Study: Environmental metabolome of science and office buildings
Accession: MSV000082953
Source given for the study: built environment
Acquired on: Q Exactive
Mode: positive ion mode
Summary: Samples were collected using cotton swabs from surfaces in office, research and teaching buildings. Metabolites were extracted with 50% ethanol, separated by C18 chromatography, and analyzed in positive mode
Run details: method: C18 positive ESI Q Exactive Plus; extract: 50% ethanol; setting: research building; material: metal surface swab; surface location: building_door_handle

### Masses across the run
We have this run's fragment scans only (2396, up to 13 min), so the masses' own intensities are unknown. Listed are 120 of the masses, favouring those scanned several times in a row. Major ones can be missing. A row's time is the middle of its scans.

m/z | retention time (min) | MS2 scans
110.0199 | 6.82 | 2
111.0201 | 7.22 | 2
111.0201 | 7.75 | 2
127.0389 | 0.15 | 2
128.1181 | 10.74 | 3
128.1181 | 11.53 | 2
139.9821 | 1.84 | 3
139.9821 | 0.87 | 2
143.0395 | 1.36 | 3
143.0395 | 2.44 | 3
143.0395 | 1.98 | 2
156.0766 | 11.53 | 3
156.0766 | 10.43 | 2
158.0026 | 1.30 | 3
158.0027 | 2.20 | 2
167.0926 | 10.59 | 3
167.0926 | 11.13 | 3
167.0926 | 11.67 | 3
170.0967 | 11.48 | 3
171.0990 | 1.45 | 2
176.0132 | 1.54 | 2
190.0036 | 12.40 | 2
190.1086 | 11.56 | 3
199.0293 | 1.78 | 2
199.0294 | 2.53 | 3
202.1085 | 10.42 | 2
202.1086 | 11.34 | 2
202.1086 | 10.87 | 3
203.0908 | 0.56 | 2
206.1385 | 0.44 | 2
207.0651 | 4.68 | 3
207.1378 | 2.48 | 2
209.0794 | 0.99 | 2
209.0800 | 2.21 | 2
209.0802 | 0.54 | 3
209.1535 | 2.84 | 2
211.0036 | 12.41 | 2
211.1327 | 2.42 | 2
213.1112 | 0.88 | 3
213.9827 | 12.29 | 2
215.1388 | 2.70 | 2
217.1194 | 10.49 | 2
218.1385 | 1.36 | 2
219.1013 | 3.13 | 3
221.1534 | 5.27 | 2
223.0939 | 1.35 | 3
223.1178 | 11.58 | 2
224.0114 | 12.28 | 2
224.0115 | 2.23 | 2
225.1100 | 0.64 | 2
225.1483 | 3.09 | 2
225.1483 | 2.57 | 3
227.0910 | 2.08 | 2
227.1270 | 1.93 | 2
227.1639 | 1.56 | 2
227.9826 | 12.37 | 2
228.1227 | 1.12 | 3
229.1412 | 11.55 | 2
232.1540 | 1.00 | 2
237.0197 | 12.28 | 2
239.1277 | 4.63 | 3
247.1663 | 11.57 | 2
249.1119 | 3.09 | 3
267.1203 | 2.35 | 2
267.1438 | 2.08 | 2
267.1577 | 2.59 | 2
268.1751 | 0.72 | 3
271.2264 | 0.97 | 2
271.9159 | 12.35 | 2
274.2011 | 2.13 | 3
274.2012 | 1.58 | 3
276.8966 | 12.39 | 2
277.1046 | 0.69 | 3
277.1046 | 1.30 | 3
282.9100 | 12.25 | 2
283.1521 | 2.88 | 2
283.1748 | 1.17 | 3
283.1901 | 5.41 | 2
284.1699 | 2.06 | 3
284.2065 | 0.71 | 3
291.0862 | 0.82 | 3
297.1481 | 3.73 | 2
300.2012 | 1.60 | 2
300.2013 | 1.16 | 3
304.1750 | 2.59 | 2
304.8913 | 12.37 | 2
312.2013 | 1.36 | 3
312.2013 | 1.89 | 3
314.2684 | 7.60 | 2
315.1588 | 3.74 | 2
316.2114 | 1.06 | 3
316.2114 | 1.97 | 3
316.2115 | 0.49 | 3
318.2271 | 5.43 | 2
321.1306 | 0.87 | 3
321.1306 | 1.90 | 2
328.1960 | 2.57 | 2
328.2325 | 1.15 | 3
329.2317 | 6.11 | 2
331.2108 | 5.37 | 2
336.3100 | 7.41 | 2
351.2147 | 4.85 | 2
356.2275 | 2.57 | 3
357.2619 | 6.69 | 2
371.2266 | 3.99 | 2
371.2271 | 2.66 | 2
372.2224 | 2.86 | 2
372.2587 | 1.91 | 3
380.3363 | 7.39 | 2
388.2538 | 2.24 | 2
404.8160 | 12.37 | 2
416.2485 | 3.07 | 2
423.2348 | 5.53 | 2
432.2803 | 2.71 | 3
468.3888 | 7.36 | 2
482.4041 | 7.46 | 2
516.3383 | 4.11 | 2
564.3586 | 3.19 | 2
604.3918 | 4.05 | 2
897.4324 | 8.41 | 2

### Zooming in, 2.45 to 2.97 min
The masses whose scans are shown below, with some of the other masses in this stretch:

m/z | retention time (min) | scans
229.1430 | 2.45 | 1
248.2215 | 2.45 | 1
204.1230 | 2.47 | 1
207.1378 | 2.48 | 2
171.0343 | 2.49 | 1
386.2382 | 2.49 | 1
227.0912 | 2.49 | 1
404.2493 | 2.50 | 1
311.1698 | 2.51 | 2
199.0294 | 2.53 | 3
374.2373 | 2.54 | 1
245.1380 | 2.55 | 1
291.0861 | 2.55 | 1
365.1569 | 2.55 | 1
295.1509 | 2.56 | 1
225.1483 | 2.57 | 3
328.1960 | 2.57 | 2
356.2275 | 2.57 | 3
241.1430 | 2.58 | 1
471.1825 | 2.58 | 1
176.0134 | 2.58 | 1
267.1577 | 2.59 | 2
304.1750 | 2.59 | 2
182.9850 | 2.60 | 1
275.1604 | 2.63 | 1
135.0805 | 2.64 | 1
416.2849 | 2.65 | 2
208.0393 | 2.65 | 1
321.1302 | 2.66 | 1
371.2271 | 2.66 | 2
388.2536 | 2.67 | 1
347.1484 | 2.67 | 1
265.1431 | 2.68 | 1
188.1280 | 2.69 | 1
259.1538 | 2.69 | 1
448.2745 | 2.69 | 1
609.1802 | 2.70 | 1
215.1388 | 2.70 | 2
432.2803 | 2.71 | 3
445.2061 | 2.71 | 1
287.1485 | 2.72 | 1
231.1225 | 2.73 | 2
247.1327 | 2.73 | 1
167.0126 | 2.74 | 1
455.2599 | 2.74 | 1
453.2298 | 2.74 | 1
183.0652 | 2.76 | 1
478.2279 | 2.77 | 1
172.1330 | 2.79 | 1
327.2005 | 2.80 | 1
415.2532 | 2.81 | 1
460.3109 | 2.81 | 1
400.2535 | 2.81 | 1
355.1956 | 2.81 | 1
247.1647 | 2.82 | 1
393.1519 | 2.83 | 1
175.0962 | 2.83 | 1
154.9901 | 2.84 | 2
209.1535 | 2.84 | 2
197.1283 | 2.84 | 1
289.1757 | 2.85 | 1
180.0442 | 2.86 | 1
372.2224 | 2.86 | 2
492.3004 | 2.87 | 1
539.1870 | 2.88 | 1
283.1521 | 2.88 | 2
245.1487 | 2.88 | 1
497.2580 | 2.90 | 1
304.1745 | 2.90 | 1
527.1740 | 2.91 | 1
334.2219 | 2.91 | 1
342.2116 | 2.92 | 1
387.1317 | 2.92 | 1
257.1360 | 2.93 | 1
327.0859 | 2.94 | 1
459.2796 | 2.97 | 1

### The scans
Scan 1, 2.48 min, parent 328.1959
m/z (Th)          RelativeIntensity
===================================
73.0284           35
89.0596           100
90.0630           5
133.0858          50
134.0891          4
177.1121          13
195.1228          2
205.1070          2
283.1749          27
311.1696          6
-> [M+NH4]+ of C13H26O8, probably O=COCCOCCOCCOCCOCCOCCO. (p = 0.75).
Ranked candidates for C13H26O8 [M+NH4]+:
- O=COCCOCCOCCOCCOCCOCCO 0.75
- not listed 0.25
Fragment ions:
- 73.0284 = C3H5O2+
- 89.0596 = C4H9O2+ (piece *CCOCCO)
- 283.1749 = C12H27O7+ (loss of CH3NO)
- 311.1696 = C13H27O8+ (loss of NH3)

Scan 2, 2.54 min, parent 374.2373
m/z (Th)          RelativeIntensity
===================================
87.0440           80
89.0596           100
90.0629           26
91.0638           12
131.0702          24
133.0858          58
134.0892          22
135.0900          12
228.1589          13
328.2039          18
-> Low-mass fragments fit 131.0702 C6H11O3+, 89.0596 C4H9O2+, 87.0440 C4H7O2+. Possible markers: 89.0596 (polyethylene glycol unit).

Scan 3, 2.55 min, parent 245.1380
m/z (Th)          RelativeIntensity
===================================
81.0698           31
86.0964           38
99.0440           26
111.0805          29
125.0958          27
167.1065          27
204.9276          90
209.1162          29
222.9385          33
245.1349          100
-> Mass differences fit 2 H2O to 209.1162. Low-mass fragments fit 125.0958 C8H13O+, 111.0805 C7H11O+, 99.0440 C5H7O2+, 86.0964 C5H12N+, 81.0698 C6H9+. Possible markers: 86.0964 (leucine or isoleucine immonium).

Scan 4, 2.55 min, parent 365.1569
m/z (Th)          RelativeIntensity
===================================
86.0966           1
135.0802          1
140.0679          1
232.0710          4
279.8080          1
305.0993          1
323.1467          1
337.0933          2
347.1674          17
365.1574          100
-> Tentative composition C14H30KO8+. Another ion of the same compound would help confirm this.

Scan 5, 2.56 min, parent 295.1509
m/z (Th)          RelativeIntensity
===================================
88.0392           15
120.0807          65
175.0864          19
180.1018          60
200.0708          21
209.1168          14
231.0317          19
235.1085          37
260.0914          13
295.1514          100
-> Low-mass fragments fit 120.0807 C8H10N+, 88.0392 C3H6NO2+. Possible markers: 120.0807 (phenylalanine immonium).

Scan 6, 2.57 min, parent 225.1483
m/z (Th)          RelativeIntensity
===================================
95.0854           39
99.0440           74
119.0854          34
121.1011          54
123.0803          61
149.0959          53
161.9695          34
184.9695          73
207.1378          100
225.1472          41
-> C13H21O3+; most likely C13H20O3 as [M+H]+. No structure assigned. (p = 0.87).
Fragment ions:
- 95.0854 = C7H11+
- 99.0440 = C5H7O2+
- 119.0854 = C9H11+
- 121.1011 = C9H13+
- 123.0803 = C8H11O+
- 149.0959 = C10H13O+ (loss of C3H8O2)
- 207.1378 = C13H19O2+ (loss of H2O)
- 225.1472 = C13H21O3+ precursor

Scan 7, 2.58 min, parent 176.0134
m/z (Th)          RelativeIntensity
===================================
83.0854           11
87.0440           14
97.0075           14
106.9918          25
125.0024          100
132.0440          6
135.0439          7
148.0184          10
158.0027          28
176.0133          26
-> Mass differences fit H2O to 158.0027, CO to 148.0184.

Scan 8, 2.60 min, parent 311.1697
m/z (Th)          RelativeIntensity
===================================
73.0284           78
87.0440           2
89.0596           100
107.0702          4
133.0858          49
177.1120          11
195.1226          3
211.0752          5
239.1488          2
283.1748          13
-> Appears at about the same time as scan 1, and the two masses fit one molecule, C13H26O8, as [M+NH4]+ there and [M+H]+ here. [M+H]+ of C13H26O8, probably O=COCCOCCOCCOCCOCCOCCO. (p = 0.71). Class: Carboxylic acids and derivatives.
Ranked candidates for C13H26O8 [M+H]+:
- O=COCCOCCOCCOCCOCCOCCO 0.71
- O=C(O)CCOCCOCCOCCOCCOCCO 0.03
- not listed 0.26
Fragment ions:
- 73.0284 = C3H5O2+
- 89.0596 = C4H9O2+ (piece *CCOCCO)
- 283.1748 = C12H27O7+ (loss of CO)

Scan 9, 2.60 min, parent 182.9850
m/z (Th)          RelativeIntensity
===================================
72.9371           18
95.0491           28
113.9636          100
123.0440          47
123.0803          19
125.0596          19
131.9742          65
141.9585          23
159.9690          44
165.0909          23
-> Reads as iron adduct ion (FeC5H7N2O2+). (p = 0.88)

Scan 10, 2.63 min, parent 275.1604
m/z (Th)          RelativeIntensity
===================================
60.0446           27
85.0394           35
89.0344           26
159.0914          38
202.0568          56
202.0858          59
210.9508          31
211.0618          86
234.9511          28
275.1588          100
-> Low-mass fragments fit 85.0394 C3H5N2O+, 60.0446 C2H6NO+.

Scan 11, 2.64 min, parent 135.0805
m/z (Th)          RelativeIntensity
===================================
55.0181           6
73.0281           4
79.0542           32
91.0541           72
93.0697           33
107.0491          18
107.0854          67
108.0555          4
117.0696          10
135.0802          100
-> Composition C9H11O+; not identified further. (p = 1.00).
Fragment ions:
- 55.0181 = C3H3O+ (loss of C6H8)
- 79.0542 = C6H7+ (loss of C3H4O)
- 91.0541 = C7H7+ (loss of C2H4O)
- 93.0697 = C7H9+ (loss of C2H2O)
- 107.0491 = C7H7O+ (loss of C2H4)
- 107.0854 = C8H11+ (loss of CO)
- 117.0696 = C9H9+ (loss of H2O)
- 135.0802 = C9H11O+ precursor

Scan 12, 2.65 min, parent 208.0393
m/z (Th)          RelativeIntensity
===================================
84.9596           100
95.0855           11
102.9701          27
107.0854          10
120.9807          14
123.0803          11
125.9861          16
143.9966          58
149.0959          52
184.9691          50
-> Not annotated.

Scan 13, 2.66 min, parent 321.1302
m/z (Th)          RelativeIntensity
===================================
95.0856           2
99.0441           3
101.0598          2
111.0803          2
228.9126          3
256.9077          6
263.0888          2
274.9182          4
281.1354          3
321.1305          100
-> Low-mass fragments fit 111.0803 C7H11O+, 101.0598 C5H9O2+, 99.0441 C5H7O2+, 95.0856 C7H11+.

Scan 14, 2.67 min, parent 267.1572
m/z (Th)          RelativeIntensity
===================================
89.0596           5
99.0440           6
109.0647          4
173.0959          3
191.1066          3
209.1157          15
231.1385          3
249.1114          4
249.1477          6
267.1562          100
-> Tentative composition C13H24NaO4+. This spectrum alone may not be enough to confirm it. (p = 0.56).
Fragment ions:
- 89.0596 = C4H9O2+
- 99.0440 = C5H7O2+
- 109.0647 = C7H9O+
- 267.1562 = C13H24NaO4+ precursor

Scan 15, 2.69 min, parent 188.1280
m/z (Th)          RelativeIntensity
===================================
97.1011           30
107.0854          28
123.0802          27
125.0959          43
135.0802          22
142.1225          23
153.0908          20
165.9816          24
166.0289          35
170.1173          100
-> Composition C9H18NO3+; not identified further. (p = 1.00).
Fragment ions:
- 97.1011 = C7H13+ (loss of C2H5NO3)
- 107.0854 = C8H11+
- 123.0802 = C8H11O+
- 125.0959 = C8H13O+ (loss of CH5NO2)
- 135.0802 = C9H11O+ (loss of 2 H2O + NH3)
- 142.1225 = C8H16NO+ (loss of CH2O2)
- 153.0908 = C9H13O2+ (loss of H2O + NH3)
- 170.1173 = C9H16NO2+ (loss of H2O)

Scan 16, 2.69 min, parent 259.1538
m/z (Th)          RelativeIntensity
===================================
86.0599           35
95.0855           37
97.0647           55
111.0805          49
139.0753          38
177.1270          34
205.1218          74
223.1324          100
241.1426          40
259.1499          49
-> Composition C13H23O5+; not identified further. (p = 0.99).
Fragment ions:
- 95.0855 = C7H11+
- 97.0647 = C6H9O+
- 111.0805 = C7H11O+
- 139.0753 = C8H11O2+
- 177.1270 = C12H17O+
- 205.1218 = C13H17O2+ (loss of 3 H2O)
- 223.1324 = C13H19O3+ (loss of 2 H2O)
- 241.1426 = C13H21O4+ (loss of H2O)

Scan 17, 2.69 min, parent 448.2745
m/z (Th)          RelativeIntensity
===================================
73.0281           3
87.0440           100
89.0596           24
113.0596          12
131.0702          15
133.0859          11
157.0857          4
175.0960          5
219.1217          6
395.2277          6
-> Tentative composition C18H42NO11+. (p = 0.66).
Fragment ions:
- 87.0440 = C4H7O2+
- 89.0596 = C4H9O2+
- 113.0596 = C6H9O2+
- 131.0702 = C6H11O3+
- 175.0960 = C8H15O4+
- 219.1217 = C10H19O5+
- 395.2277 = C18H35O9+ (loss of 2 H2O + NH3)

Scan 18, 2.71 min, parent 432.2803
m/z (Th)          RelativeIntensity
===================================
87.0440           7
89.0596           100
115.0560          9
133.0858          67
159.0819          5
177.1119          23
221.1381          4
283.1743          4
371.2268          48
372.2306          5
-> [M+NH4]+ of C18H38O10, probably Nonaethylene glycol, OCCOCCOCCOCCOCCOCCOCCOCCOCCO. (p = 0.85).
Ranked candidates for C18H38O10 [M+NH4]+:
- Nonaethylene glycol, OCCOCCOCCOCCOCCOCCOCCOCCOCCO 0.85
- not listed 0.15
Fragment ions:
- 87.0440 = C4H7O2+
- 89.0596 = C4H9O2+ (piece *CCOCCO)
- 283.1743 = C12H27O7+ (piece *OCCOCCOCCOCCOCCOCCO)
- 371.2268 = C16H35O9+ (piece *OCCOCCOCCOCCOCCOCCOCCOCCO)

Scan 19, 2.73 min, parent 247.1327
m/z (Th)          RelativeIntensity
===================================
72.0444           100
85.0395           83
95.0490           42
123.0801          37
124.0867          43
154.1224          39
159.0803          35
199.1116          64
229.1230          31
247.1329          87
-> Composition C15H19O3+; not identified further. (p = 1.00).
Fragment ions:
- 95.0490 = C6H7O+
- 123.0801 = C8H11O+
- 159.0803 = C11H11O+ (loss of C4H8O2)
- 199.1116 = C14H15O+ (loss of CH4O2)
- 229.1230 = C15H17O2+ (loss of H2O)
- 247.1329 = C15H19O3+ precursor

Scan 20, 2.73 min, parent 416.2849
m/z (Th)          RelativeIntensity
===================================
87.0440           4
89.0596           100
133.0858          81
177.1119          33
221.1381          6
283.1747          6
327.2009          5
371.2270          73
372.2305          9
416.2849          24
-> C18H42NO9+; most likely C18H38O9 as [M+NH4]+. No structure assigned. (p = 0.84). Class: Organooxygen compounds.
Ranked candidates for C18H38O9 [M+NH4]+:
- 3,6,9,12,15,18,21,24-octaoxahexacosan-1-ol, CCOCCOCCOCCOCCOCCOCCOCCOCCO 0.41
- not listed 0.59
Fragment ions:
- 89.0596 = C4H9O2+
- 221.1381 = C10H21O5+
- 283.1747 = C12H27O7+
- 327.2009 = C14H31O8+ (loss of C4H11NO)
- 371.2270 = C16H35O9+ (loss of C2H7N)
- 416.2849 = C18H42NO9+ precursor

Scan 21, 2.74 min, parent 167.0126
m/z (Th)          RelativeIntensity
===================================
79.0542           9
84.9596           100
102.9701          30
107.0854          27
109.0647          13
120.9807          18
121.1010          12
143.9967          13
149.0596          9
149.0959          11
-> Reads as calcium adduct ion (CaC5H7N2O2+). (p = 0.54)

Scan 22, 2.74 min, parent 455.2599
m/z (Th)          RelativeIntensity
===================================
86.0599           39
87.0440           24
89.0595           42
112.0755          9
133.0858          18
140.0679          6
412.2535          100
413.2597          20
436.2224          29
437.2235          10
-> Mass differences fit HNCO to 412.2535. Low-mass fragments fit 112.0755 C6H10NO+, 89.0595 C4H9O2+, 87.0440 C4H7O2+, 86.0599 C4H8NO+. Possible markers: 89.0595 (polyethylene glycol unit). Candidate ion formulas, none certain: C19H39N2O10+, score 0.10.

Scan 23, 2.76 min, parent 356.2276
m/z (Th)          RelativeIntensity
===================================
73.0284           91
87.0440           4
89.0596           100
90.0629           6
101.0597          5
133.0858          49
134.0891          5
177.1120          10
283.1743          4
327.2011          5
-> C15H34NO8+; most likely C15H30O8 as [M+NH4]+. No structure assigned. (p = 0.97).
Ranked candidates for C15H30O8 [M+NH4]+:
- CCOC(=O)CCOCCOCCOCCOCCOCCO 0.18
- O=CCCOCCOCCOCCOCCOCCOCCO (in silico) 0.13
- OCCOCCOCCOCCOCCOCCOCC1CO1 0.06
- not listed 0.63
Fragment ions:
- 73.0284 = C3H5O2+
- 87.0440 = C4H7O2+
- 89.0596 = C4H9O2+
- 101.0597 = C5H9O2+
- 327.2011 = C14H31O8+ (loss of CH3N)

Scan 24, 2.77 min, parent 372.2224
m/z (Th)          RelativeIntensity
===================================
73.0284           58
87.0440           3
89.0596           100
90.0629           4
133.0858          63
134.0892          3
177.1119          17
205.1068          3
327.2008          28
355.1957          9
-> C15H34NO9+; most likely C15H30O9 as [M+NH4]+. No structure assigned. (p = 0.99). Class: Carboxylic acids and derivatives.
Ranked candidates for C15H30O9 [M+NH4]+:
- O=COCCOCCOCCOCCOCCOCCOCCO (in silico) 0.22
- O=C(O)CCOCCOCCOCCOCCOCCOCCO 0.05
- not listed 0.73
Fragment ions:
- 73.0284 = C3H5O2+
- 89.0596 = C4H9O2+
- 327.2008 = C14H31O8+ (loss of CH3NO)
- 355.1957 = C15H31O9+ (loss of NH3)

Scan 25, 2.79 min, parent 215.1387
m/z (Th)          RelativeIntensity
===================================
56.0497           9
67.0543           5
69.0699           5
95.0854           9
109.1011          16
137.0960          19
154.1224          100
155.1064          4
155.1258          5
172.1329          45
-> C10H19N2O3+; most likely C10H18N2O3 as [M+H]+. No structure assigned. (p = 0.94).
Ranked candidates for C10H18N2O3 [M+H]+:
- Dethiobiotin, CC1NC(=O)NC1CCCCCC(=O)O 0.39
- 2-[1-[(carbamoylamino)methyl]cyclohexyl]acetic acid, NC(=O)NCC1(CC(=O)O)CCCCC1 0.04
- not listed 0.57
Fragment ions:
- 56.0497 = C3H6N+
- 67.0543 = C5H7+
- 69.0699 = C5H9+
- 95.0854 = C7H11+
- 109.1011 = C8H13+
- 137.0960 = C9H13O+ (loss of CH6N2O2)
- 154.1224 = C9H16NO+ (loss of CH3NO2)
- 155.1064 = C9H15O2+ (loss of CH4N2O)
- 172.1329 = C9H18NO2+ (loss of HNCO)

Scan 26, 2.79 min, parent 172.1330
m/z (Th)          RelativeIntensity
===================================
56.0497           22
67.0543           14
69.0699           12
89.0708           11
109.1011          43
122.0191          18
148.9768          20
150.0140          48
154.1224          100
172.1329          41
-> C9H18NO2+; most likely C9H17NO2 as [M+H]+. No structure assigned. (p = 0.79).
Fragment ions:
- 56.0497 = C3H6N+
- 67.0543 = C5H7+
- 69.0699 = C5H9+
- 109.1011 = C8H13+ (loss of CH5NO2)
- 154.1224 = C9H16NO+ (loss of H2O)
- 172.1329 = C9H18NO2+ precursor

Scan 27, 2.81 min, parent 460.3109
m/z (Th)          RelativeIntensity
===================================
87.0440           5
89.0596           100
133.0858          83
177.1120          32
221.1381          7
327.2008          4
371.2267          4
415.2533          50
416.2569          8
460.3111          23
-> Tentatively PEG-10EO, CCOCCOCCOCCOCCOCCOCCOCCOCCOCCO (C20H42O10, [M+NH4]+). (p = 0.55).
Ranked candidates for C20H42O10 [M+NH4]+:
- PEG-10EO, CCOCCOCCOCCOCCOCCOCCOCCOCCOCCO 0.55
- not listed 0.45
Fragment ions:
- 87.0440 = C4H7O2+
- 89.0596 = C4H9O2+
- 221.1381 = C10H21O5+
- 327.2008 = C14H31O8+
- 371.2267 = C16H35O9+ (loss of C4H11NO)
- 415.2533 = C18H39O10+ (loss of C2H7N)
- 460.3111 = C20H46NO10+ precursor

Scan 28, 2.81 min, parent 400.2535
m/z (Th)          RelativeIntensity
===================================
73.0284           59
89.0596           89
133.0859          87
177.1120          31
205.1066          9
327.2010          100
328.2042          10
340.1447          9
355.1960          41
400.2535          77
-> Tentative composition C17H38NO9+. (p = 0.62).
Ranked candidates for C17H34O9 [M+NH4]+:
- CCOC(=O)CCOCCOCCOCCOCCOCCOCCO 0.46
- not listed 0.54
Fragment ions:
- 73.0284 = C3H5O2+
- 89.0596 = C4H9O2+
- 205.1066 = C9H17O5+
- 327.2010 = C14H31O8+ (loss of C3H7NO)
- 355.1960 = C15H31O9+ (loss of C2H7N)
- 400.2535 = C17H38NO9+ precursor

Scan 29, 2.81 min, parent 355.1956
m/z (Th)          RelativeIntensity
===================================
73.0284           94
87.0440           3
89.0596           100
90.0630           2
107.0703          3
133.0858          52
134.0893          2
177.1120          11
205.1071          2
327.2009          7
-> Elutes with scan 24, and together they fit one molecule, C15H30O9, as [M+NH4]+ there and [M+H]+ here. The ion is then C15H31O9+.
Fragment ions:
- 73.0284 = C3H5O2+
- 89.0596 = C4H9O2+
- 327.2009 = C14H31O8+ (loss of CO)

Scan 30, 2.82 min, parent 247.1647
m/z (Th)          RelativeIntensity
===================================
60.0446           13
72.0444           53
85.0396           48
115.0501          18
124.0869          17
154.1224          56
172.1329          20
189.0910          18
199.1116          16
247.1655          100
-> Mass differences fit C2H5NO2 to 172.1329. Low-mass fragments fit 172.1329 C9H18NO2+, 154.1224 C9H16NO+, 124.0869 C6H10N3+, 115.0501 C4H7N2O2+, 85.0396 C3H5N2O+, 72.0444 C3H6NO+, 60.0446 C2H6NO+. Candidate ion formulas, none certain: C11H23N2O4+, score 0.24.

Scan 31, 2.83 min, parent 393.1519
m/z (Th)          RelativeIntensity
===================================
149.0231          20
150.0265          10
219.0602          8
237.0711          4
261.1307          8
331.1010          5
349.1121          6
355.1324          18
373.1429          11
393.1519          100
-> Comes out with scan 24, and together they fit one molecule, C15H30O9, as [M+NH4]+ there and [M+K]+ here. The ion is then C15H30KO9+.

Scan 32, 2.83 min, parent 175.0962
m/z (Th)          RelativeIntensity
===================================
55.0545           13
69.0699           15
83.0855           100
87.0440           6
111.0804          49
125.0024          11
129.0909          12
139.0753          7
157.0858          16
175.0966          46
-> Composition C8H15O4+; not identified further. (p = 1.00). Class: Fatty Acyls. May be an in-source fragment.
Fragment ions:
- 55.0545 = C4H7+
- 69.0699 = C5H9+
- 83.0855 = C6H11+ (loss of C2H4O4)
- 87.0440 = C4H7O2+ (loss of C4H8O2)
- 111.0804 = C7H11O+ (loss of CH2O2 + H2O)
- 129.0909 = C7H13O2+ (loss of CH2O2)
- 139.0753 = C8H11O2+ (loss of 2 H2O)
- 157.0858 = C8H13O3+ (loss of H2O)
- 175.0966 = C8H15O4+ precursor

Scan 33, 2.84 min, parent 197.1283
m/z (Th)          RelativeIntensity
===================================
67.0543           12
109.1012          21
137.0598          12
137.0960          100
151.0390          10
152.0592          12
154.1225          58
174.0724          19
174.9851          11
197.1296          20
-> C10H17N2O2+; most likely C10H16N2O2 as [M+H]+. No structure assigned. (p = 0.81).
Fragment ions:
- 67.0543 = C5H7+
- 109.1012 = C8H13+ (loss of C2H4N2O2)
- 137.0598 = C8H9O2+ (loss of C2H8N2)
- 137.0960 = C9H13O+ (loss of CH4N2O)
- 154.1225 = C9H16NO+ (loss of HNCO)
- 197.1296 = C10H17N2O2+ precursor

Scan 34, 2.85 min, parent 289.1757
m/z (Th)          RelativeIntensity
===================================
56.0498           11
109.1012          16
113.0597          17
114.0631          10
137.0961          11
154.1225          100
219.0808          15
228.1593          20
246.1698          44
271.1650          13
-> C13H25N2O5+; most likely C13H24N2O5 as [M+H]+. No structure assigned. (p = 0.87).
Fragment ions:
- 56.0498 = C3H6N+
- 109.1012 = C8H13+
- 113.0597 = C6H9O2+
- 137.0961 = C9H13O+
- 154.1225 = C9H16NO+
- 228.1593 = C12H22NO3+ (loss of CH3NO2)
- 246.1698 = C12H24NO4+ (loss of HNCO)
- 271.1650 = C13H23N2O4+ (loss of H2O)

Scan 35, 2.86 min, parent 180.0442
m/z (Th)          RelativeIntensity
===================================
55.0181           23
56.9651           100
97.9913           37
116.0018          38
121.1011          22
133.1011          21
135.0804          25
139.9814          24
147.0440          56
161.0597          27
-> Low-mass fragments fit 55.0181 C3H3O+.

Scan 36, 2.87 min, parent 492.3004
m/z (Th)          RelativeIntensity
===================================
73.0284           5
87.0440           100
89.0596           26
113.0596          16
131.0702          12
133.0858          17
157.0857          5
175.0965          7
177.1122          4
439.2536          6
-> [M+NH4]+ of C20H42O12; a weak lead is OCCOCCOCCOCCOCCOOCCOCCOCCOCCOCCO or something close to it. (p = 0.52).
Ranked candidates for C20H42O12 [M+NH4]+:
- OCCOCCOCCOCCOCCOOCCOCCOCCOCCOCCO 0.20
- not listed 0.80
Fragment ions:
- 73.0284 = C3H5O2+
- 87.0440 = C4H7O2+
- 89.0596 = C4H9O2+
- 113.0596 = C6H9O2+
- 131.0702 = C6H11O3+
- 157.0857 = C8H13O3+
- 175.0965 = C8H15O4+
- 439.2536 = C20H39O10+ (loss of 2 H2O + NH3)

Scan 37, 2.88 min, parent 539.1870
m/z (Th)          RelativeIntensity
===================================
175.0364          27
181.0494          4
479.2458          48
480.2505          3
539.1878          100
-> C27H32NaO10+; most likely C27H32O10 as [M+Na]+. No structure assigned.

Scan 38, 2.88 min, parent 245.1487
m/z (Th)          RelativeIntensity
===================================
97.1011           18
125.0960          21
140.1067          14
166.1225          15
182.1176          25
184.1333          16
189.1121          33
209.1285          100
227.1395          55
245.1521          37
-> Composition C11H21N2O4+; not identified further. (p = 0.99).
Fragment ions:
- 97.1011 = C7H13+
- 125.0960 = C8H13O+
- 140.1067 = C8H14NO+
- 166.1225 = C10H16NO+ (loss of CH5NO3)
- 182.1176 = C10H16NO2+ (loss of CH5NO2)
- 184.1333 = C10H18NO2+ (loss of CH3NO2)
- 189.1121 = C9H17O4+ (loss of C2H4N2)
- 209.1285 = C11H17N2O2+ (loss of 2 H2O)
- 227.1395 = C11H19N2O3+ (loss of H2O)
- 245.1521 = C11H21N2O4+ precursor

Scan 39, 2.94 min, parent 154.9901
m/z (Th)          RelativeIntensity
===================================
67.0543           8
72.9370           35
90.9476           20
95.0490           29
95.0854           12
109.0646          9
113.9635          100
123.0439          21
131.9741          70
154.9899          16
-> Reads as iron adduct ion (FeC4H7N2O+). (p = 0.89)

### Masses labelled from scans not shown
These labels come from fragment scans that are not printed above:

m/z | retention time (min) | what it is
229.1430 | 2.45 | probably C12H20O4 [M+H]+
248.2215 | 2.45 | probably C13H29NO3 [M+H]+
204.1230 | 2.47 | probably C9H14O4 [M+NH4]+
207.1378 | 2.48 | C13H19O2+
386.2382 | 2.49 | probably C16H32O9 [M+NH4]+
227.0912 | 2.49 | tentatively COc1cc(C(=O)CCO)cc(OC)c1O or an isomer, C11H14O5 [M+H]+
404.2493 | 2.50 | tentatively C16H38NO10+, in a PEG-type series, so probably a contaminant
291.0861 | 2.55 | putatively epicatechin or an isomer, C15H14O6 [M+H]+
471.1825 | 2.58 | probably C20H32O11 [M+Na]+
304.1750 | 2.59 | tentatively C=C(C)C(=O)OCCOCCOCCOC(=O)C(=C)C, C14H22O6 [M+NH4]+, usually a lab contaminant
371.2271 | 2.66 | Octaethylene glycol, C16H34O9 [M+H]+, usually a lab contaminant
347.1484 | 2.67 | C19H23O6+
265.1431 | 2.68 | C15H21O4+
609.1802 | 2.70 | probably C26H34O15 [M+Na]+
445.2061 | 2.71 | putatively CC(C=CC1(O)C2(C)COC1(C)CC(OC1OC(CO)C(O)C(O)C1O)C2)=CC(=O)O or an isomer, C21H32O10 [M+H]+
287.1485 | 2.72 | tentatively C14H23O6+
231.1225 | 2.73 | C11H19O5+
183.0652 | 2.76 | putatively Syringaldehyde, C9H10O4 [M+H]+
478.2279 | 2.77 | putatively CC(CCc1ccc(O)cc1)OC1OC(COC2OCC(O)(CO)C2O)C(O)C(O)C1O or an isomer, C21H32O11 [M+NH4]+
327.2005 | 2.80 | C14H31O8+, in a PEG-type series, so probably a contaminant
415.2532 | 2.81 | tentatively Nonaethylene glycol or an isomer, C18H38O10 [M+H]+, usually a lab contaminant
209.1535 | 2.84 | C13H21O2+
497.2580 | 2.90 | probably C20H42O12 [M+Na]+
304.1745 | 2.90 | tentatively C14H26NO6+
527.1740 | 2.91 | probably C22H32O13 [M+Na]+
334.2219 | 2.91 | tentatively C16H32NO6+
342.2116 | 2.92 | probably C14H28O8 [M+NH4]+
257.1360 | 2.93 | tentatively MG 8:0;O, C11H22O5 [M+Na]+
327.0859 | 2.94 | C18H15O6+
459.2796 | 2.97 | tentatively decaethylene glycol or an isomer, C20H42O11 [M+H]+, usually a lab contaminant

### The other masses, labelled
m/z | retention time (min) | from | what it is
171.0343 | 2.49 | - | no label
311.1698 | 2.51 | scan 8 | likely O=COCCOCCOCCOCCOCCOCCO, C13H26O8 [M+H]+, usually a lab contaminant
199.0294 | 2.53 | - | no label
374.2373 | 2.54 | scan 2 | no label
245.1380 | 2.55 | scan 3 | no label
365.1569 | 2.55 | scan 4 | tentatively C14H30KO8+
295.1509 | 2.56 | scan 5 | no label
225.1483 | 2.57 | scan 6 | probably C13H20O3 [M+H]+
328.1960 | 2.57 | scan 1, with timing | probably [M+NH4]+ of the molecule that gives 311.1698 (likely O=COCCOCCOCCOCCOCCOCCO), usually a lab contaminant
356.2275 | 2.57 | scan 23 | probably C15H30O8 [M+NH4]+, in a PEG-type series, so probably a contaminant
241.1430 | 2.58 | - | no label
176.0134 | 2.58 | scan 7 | no label
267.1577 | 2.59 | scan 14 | tentatively C13H24NaO4+
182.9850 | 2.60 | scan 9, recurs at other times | probably an iron adduct ion (perhaps background, or a peak's tail)
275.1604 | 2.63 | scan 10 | no label
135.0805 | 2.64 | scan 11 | C9H11O+
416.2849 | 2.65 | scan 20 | probably C18H38O9 [M+NH4]+, in a PEG-type series, so probably a contaminant
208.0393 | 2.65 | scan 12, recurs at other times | no label (perhaps background, or a peak's tail)
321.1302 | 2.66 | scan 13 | no label
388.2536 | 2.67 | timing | probably [M+NH4]+ of the molecule that gives 371.2271 (Octaethylene glycol), usually a lab contaminant
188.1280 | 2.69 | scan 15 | C9H18NO3+
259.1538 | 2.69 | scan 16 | C13H23O5+
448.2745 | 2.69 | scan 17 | tentatively C18H42NO11+, in a PEG-type series, so probably a contaminant
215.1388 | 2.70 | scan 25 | probably C10H18N2O3 [M+H]+
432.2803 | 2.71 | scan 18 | likely Nonaethylene glycol, C18H38O10 [M+NH4]+, usually a lab contaminant
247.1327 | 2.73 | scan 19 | C15H19O3+
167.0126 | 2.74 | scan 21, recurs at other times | probably a calcium adduct ion (perhaps background, or a peak's tail)
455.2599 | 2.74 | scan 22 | no label
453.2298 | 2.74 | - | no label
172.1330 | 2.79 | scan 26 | probably C9H17NO2 [M+H]+
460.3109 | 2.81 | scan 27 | tentatively PEG-10EO, C20H42O10 [M+NH4]+, usually a lab contaminant
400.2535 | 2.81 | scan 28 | tentatively C17H38NO9+, in a PEG-type series, so probably a contaminant
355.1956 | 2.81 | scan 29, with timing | probably [M+H]+ of the molecule that gives 372.2224 (C15H30O9), in a PEG-type series, so probably a contaminant
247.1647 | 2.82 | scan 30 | no label
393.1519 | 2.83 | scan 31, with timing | probably [M+K]+ of the molecule that gives 372.2224 (C15H30O9), in a PEG-type series, so probably a contaminant
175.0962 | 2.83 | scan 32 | C8H15O4+
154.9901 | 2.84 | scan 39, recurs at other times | probably an iron adduct ion (perhaps background, or a peak's tail)
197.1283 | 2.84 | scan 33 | probably C10H16N2O2 [M+H]+
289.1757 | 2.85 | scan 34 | probably C13H24N2O5 [M+H]+
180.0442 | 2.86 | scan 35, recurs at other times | no label (perhaps background, or a peak's tail)
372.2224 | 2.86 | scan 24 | probably C15H30O9 [M+NH4]+, in a PEG-type series, so probably a contaminant
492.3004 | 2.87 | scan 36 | tentatively OCCOCCOCCOCCOCCOOCCOCCOCCOCCOCCO or an isomer, C20H42O12 [M+NH4]+, usually a lab contaminant
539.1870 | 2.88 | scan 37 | probably C27H32O10 [M+Na]+
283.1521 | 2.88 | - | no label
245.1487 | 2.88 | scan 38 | C11H21N2O4+
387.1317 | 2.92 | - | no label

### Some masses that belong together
- At 2.51 min, 2 masses probably come from one molecule, likely O=COCCOCCOCCOCCOCCOCCO (C13H26O8), usually a lab contaminant: 311.1698 [M+H]+ and 328.1960 [M+NH4]+.
- At 2.66 min, 2 masses probably come from one molecule, Octaethylene glycol (C16H34O9), usually a lab contaminant: 371.2271 [M+H]+ and 388.2536 [M+NH4]+.
- At 2.86 min, 3 masses probably come from one molecule, C15H30O9, in a PEG-type series, so probably a contaminant: 372.2224 [M+NH4]+, 355.1956 [M+H]+ and 393.1519 [M+K]+.